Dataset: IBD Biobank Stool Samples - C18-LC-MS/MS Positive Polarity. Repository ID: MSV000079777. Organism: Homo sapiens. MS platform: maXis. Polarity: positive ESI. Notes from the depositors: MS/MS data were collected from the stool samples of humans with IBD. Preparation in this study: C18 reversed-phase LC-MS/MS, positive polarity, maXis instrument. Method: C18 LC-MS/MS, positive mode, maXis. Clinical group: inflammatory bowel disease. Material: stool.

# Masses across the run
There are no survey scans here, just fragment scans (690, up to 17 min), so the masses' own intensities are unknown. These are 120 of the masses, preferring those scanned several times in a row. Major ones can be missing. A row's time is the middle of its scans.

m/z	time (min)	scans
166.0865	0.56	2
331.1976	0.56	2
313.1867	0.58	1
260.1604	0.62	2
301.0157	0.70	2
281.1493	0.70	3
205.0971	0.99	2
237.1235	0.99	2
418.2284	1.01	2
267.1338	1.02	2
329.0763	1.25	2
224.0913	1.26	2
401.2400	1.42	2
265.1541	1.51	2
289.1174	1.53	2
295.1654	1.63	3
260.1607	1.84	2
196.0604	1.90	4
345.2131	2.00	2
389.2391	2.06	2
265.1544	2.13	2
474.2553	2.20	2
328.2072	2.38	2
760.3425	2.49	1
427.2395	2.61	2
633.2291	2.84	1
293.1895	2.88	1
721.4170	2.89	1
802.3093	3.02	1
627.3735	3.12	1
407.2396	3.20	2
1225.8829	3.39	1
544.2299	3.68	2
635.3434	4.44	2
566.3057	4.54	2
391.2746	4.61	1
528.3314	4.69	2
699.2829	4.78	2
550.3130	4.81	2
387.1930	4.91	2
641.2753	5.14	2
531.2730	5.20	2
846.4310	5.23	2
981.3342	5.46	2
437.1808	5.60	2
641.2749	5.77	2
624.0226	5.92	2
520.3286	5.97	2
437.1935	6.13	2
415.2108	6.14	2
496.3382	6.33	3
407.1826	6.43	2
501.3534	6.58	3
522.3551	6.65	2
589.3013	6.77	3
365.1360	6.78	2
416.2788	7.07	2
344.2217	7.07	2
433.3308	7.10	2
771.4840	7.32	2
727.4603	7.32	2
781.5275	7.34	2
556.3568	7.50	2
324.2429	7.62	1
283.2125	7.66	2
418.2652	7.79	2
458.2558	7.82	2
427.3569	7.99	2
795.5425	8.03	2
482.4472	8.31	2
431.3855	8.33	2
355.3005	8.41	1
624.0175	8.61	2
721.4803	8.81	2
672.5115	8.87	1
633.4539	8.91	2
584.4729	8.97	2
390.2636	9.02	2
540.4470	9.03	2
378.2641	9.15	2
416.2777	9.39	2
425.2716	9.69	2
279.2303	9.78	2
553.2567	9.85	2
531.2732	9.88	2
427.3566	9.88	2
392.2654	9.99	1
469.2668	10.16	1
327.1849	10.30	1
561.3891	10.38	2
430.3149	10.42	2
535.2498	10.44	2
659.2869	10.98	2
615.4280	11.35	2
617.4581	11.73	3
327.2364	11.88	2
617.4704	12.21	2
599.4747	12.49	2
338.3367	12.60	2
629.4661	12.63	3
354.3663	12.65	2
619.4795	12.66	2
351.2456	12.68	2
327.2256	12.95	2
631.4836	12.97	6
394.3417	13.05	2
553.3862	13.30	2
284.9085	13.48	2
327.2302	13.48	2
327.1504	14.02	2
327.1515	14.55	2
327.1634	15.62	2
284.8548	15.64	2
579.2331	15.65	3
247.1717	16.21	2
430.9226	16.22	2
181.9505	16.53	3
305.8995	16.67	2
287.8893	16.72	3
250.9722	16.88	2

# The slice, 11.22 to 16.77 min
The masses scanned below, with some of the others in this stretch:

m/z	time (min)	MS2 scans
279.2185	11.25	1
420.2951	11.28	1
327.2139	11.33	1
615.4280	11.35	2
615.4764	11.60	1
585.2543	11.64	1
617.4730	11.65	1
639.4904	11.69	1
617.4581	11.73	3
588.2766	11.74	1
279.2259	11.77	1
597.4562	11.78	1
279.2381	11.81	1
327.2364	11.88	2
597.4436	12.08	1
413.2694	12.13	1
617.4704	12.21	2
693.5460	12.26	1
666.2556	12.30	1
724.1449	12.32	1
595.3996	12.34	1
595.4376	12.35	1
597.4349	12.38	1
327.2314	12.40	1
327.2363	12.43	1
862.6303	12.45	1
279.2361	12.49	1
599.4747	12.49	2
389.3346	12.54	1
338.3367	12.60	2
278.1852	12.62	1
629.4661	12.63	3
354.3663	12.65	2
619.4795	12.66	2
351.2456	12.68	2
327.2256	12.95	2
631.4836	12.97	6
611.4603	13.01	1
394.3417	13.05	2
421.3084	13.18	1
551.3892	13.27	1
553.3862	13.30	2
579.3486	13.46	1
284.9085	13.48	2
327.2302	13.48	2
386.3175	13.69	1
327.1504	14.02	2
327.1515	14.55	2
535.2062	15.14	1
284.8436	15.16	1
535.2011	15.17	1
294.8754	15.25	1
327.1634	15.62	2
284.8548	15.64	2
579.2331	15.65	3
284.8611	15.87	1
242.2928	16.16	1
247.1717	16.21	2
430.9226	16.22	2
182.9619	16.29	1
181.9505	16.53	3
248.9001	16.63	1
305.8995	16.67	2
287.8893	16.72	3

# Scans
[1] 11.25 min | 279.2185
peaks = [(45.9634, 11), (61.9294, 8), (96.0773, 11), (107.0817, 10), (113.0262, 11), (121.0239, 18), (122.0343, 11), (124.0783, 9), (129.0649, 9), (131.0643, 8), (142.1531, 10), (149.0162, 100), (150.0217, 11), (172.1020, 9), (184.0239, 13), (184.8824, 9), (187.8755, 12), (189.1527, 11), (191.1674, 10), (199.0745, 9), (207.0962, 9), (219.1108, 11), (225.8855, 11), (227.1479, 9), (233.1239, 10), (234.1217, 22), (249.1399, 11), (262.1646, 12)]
No formula scored well. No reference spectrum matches.

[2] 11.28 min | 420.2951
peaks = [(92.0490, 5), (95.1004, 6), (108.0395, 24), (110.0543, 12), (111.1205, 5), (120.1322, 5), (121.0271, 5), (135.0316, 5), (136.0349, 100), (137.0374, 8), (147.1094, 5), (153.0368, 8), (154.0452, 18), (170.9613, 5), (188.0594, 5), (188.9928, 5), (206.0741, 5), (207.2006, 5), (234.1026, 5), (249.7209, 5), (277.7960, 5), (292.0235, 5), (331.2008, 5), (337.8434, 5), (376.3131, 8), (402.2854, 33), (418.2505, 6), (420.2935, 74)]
Precursor loses H2O to 402.2854. Tentative formulas, best first: C22H46NO2S2+ 0.18. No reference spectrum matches.

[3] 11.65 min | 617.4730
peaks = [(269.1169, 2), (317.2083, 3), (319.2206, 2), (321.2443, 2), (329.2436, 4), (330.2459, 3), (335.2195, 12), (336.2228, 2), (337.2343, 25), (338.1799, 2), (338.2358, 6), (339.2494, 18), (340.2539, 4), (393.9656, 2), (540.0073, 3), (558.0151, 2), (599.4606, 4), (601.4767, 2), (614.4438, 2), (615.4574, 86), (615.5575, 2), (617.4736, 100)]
Tentative composition C36H66NaO6+.

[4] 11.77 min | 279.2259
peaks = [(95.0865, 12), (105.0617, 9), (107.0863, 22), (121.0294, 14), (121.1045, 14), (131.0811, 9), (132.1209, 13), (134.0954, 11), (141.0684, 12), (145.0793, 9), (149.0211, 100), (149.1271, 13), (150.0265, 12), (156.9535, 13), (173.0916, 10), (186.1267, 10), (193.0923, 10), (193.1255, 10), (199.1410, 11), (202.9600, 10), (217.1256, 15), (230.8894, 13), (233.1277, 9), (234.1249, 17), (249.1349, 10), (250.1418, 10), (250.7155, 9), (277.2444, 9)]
By mass alone: 149.1271 C6H17N2O2+. No formula scored well. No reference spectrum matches.

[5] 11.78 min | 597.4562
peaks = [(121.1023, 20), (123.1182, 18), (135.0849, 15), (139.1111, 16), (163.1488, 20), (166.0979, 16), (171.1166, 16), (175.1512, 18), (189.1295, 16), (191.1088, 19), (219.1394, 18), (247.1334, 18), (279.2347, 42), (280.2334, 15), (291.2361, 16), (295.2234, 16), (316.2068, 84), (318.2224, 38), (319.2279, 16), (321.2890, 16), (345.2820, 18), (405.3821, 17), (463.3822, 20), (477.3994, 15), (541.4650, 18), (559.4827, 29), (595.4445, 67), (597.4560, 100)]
By mass alone: 171.1166 C13H15+, 163.1488 C12H19+. No formula scored well. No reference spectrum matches.

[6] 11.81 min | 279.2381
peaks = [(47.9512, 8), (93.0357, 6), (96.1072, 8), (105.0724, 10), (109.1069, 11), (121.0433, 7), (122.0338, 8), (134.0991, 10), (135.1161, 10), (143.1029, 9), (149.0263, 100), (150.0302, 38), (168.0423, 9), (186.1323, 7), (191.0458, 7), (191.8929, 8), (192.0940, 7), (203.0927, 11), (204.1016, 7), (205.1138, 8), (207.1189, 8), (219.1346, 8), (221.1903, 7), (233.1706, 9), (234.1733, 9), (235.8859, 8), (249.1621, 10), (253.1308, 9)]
No formula scored well. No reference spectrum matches.

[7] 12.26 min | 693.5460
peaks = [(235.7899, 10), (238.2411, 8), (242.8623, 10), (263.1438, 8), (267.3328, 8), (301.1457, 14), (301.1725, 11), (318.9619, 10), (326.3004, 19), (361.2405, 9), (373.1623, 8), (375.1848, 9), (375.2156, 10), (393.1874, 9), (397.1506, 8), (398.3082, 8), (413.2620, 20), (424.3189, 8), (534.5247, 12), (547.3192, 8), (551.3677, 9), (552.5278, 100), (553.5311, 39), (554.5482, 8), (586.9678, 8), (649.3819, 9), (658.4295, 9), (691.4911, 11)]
Precursor loses C2H8NO4P to 552.5278. No formula scored well. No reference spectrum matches.

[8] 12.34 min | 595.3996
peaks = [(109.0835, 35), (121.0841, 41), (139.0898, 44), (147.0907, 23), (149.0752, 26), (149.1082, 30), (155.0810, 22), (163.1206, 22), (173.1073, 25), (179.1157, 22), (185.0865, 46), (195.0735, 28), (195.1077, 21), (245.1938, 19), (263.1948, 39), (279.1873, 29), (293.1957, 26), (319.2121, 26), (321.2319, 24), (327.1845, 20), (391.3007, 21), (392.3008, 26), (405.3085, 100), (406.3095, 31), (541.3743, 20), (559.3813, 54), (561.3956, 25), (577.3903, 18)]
Precursor loses H2O to 577.3903. By mass alone: 147.0907 C9H11N2+. No formula scored well. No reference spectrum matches.

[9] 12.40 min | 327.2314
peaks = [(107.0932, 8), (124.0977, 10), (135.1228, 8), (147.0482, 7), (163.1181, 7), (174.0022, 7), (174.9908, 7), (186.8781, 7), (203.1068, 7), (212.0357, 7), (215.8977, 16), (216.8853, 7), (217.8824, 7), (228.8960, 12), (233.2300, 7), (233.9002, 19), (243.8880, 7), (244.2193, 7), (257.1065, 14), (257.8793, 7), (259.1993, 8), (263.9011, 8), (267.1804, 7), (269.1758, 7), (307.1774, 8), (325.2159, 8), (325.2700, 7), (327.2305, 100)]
Tentative composition C22H31O2+.

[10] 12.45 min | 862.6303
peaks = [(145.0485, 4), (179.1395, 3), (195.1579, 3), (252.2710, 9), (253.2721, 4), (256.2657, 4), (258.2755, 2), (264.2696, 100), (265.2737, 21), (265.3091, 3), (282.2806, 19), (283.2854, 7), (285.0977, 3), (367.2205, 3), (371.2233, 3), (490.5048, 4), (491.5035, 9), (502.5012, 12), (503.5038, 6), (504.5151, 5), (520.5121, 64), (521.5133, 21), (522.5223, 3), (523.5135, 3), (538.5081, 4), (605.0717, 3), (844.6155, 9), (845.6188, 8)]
[M+H]+ of Hex2Cer 18:1;O2/16:0, C46H87NO13; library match, given at the level the spectrum supports. Compound class: dihexosylceramide.
Peak formulas, by exact mass: 844.6155 C46H86NO12+ loss of H2O; 522.5223 C34H68NO2+; 504.5151 C34H66NO+; 264.2696 C18H34N+

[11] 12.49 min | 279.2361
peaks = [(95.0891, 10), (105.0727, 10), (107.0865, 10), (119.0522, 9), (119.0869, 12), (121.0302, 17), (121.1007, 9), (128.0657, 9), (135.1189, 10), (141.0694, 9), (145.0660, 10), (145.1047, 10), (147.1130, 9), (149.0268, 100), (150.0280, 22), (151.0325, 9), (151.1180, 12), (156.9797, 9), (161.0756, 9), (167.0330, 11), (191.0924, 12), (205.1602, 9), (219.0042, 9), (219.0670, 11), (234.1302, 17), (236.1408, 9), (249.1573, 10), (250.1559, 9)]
No formula scored well. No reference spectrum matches.

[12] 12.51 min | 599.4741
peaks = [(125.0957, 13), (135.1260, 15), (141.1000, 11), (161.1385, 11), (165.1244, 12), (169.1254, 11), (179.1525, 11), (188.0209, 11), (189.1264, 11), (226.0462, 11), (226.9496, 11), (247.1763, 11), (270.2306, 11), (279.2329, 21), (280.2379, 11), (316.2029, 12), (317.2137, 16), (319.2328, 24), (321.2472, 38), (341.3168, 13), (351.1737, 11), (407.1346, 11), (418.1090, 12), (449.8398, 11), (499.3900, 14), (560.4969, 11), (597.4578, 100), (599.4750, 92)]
By mass alone: 161.1385 C6H17N4O+. No formula scored well. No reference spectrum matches.

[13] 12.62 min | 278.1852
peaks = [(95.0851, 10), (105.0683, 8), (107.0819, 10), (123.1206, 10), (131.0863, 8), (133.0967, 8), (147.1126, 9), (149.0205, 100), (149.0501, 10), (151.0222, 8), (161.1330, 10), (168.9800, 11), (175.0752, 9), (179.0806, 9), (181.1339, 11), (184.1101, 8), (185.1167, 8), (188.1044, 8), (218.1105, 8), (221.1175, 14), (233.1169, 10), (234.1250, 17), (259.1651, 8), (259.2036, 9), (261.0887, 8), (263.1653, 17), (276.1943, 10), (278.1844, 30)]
Tentative formulas, best first: C15H24N3O2+ 0.65. The first would be C15H23N3O2 as [M+H]+. Under C15H24N3O2+: assigned product ions: 184.1101 C13H14N+, 181.1339 C10H17N2O+, 179.0806 C9H11N2O2+, 175.0752 C11H11O2+, 161.1330 C12H17+, 147.1126 C6H15N2O2+, 133.0967 C5H13N2O2+, 131.0863 C10H11+, 107.0819 C3H11N2O2+, 105.0683 C8H9+, 95.0851 C7H11+. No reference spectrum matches.

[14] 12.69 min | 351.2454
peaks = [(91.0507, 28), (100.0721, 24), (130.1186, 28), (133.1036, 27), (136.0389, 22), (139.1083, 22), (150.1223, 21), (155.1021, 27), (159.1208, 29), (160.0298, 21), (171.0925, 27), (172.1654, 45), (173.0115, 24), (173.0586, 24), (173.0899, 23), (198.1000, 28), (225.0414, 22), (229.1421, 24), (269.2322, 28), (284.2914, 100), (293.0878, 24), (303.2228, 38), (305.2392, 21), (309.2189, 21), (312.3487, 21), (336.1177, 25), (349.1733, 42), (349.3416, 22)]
Precursor loses CH2O2 to 305.2392. By mass alone: 150.1223 C5H16N3O2+. No formula scored well. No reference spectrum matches.

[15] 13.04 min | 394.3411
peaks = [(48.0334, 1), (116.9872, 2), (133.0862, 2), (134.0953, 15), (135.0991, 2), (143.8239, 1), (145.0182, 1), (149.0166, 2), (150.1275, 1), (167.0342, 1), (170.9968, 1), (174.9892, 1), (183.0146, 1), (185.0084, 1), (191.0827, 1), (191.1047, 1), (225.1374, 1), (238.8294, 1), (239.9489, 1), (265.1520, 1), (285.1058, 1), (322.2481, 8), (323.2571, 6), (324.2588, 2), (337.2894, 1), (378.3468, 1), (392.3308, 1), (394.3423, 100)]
By mass alone: 150.1275 C10H16N+, 133.0862 C6H13O3+. Tentative formulas, best first: C23H44N3O2+ 0.12. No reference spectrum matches.

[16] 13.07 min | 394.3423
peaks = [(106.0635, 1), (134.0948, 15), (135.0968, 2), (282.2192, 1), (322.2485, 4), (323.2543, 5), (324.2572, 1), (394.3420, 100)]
Tentative formulas, best first: C23H44N3O2+ 0.23. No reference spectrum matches.

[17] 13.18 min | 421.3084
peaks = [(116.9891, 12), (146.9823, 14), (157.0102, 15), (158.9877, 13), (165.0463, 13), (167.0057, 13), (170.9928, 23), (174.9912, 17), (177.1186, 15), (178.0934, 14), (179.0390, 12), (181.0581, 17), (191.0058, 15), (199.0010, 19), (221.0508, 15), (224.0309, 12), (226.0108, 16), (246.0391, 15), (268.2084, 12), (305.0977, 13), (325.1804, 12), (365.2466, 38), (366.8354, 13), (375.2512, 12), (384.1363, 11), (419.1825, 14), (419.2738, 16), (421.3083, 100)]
Tentative composition C29H41O2+. The call may need more than this one scan. Much of the strong signal is not assigned to this ion.

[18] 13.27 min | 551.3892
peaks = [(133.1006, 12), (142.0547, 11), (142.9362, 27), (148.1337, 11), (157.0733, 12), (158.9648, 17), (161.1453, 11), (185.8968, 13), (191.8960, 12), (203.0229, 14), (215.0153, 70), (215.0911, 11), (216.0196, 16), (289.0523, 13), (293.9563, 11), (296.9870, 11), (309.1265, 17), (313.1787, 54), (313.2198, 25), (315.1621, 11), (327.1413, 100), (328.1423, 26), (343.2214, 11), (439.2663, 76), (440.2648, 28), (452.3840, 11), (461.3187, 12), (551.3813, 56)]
By mass alone: 148.1337 C7H18NO2+, 133.1006 C10H13+. No formula scored well. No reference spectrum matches.

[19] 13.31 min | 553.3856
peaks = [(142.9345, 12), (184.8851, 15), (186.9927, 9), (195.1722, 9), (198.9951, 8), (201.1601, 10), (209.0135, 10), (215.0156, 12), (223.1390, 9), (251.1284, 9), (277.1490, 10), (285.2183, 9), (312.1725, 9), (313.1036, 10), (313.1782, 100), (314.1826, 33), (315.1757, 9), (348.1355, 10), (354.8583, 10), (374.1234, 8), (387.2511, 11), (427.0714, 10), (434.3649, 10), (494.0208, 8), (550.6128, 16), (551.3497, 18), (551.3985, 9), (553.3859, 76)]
Tentatively vitamin e succinate, Cc1c(C)c2c(c(C)c1OC(=O)CCC(=O)O)CCC(C)(CCCC(C)CCCC(C)CCCC(C)C)O2 or a related isomer (C33H54O5, [M+Na]+). Estimated probability 0.56. Class: Prenol lipids.
Peak formulas, by exact mass: 553.3859 C33H54NaO5+ precursor; 313.1036 C16H18NaO5+; 251.1284 C14H19O4+

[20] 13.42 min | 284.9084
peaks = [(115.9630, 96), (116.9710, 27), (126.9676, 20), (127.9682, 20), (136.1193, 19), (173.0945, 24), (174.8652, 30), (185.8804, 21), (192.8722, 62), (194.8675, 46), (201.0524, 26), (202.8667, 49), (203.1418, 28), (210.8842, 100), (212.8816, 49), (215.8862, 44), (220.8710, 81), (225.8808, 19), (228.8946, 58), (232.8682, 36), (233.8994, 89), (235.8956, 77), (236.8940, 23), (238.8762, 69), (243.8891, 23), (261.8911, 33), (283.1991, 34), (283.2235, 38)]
Likely inorganic or metal-containing ion. This scan alone may not settle the call. Estimated probability 0.72.

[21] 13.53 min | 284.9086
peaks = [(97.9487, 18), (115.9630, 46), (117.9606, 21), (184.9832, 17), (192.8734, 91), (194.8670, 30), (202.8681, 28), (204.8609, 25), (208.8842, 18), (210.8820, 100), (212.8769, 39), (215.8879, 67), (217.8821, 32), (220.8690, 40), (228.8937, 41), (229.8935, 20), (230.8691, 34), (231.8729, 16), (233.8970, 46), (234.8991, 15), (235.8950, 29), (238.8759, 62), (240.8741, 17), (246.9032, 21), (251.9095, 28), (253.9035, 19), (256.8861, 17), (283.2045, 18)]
Likely inorganic or metal-containing ion. Estimated probability 0.80.

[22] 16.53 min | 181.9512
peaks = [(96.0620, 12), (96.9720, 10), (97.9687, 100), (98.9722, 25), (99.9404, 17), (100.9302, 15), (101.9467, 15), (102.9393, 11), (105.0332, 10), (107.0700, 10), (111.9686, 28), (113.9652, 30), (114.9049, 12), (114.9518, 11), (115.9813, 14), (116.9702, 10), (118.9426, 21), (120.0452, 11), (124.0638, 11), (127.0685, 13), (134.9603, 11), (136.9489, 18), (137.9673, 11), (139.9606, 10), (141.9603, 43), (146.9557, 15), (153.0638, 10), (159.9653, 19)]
Likely inorganic or metal-containing ion. This scan alone may not settle the call. Estimated probability 0.76.

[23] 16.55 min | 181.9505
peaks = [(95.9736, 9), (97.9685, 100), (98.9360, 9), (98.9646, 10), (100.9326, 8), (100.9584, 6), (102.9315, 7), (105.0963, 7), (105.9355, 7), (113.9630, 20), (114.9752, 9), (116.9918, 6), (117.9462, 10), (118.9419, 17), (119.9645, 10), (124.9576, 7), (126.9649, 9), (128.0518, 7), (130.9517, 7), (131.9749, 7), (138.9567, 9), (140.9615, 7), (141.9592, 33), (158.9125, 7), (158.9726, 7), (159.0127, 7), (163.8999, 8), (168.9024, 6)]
Likely inorganic or metal-containing ion. This scan alone may not settle the call. Estimated probability 0.78.

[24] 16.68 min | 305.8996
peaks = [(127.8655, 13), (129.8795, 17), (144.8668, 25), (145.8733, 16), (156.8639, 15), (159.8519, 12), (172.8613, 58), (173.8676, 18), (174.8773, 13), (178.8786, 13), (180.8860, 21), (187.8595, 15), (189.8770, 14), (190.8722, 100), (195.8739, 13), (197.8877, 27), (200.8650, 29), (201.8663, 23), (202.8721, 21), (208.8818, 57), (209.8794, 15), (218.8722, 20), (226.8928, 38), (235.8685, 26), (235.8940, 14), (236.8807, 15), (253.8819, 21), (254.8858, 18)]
Likely inorganic or metal-containing ion. This scan alone may not settle the call. Estimated probability 0.72.

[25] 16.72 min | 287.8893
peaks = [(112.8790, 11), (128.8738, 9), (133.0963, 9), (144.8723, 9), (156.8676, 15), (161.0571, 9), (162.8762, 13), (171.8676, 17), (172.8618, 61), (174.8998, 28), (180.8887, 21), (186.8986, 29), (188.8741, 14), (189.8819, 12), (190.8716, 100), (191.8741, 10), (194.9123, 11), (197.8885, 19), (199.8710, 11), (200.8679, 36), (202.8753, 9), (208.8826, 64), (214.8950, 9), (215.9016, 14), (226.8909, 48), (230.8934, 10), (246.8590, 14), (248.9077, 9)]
Tentative composition C4H5Cl2KNO5S+.

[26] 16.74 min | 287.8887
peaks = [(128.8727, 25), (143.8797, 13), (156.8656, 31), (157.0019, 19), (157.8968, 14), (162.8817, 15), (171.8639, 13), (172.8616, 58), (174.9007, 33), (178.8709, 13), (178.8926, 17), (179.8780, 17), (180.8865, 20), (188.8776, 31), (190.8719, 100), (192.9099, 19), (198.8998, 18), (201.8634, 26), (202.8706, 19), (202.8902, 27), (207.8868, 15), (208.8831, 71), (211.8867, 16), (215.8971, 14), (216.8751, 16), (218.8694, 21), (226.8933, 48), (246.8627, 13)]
Tentative composition C4H5Cl2KNO5S+.

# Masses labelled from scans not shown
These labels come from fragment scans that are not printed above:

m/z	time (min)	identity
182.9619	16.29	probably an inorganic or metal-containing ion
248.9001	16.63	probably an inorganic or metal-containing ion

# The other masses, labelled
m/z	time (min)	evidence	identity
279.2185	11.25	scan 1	unknown
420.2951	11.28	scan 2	unknown
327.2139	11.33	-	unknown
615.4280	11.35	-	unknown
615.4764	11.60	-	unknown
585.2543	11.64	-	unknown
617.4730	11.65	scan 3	tentatively C36H66NaO6+
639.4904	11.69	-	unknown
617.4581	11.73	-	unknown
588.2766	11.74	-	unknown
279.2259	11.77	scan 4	unknown
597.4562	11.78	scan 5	unknown
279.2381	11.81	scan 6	unknown
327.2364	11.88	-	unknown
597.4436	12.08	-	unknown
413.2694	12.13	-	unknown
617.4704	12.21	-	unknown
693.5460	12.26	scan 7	unknown
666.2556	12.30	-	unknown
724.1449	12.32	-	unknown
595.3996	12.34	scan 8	unknown
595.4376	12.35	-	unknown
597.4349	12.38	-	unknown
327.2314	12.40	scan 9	tentatively C22H31O2+
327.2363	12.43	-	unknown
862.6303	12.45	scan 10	putatively Hex2Cer 18:1;O2/16:0, C46H87NO13 [M+H]+
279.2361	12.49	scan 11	unknown
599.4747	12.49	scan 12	unknown
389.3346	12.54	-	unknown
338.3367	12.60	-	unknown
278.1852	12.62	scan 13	unknown
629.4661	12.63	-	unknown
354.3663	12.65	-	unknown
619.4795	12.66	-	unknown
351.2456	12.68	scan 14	unknown
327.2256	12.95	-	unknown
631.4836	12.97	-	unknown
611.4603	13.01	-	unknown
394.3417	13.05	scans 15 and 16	unknown
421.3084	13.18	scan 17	tentatively C29H41O2+ (the spectrum may be mixed)
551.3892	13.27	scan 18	unknown
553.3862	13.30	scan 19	tentatively vitamin e succinate or an isomer, C33H54O5 [M+Na]+
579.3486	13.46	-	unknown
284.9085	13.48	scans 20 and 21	probably an inorganic or metal-containing ion
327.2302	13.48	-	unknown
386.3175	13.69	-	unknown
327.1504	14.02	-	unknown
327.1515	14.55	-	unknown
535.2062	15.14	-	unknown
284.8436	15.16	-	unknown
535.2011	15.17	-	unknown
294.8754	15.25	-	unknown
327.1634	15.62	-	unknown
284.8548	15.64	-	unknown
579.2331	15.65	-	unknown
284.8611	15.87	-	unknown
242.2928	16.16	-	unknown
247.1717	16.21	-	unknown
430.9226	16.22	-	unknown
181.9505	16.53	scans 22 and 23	probably an inorganic or metal-containing ion
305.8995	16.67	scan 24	probably an inorganic or metal-containing ion
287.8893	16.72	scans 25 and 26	tentatively C4H5Cl2KNO5S+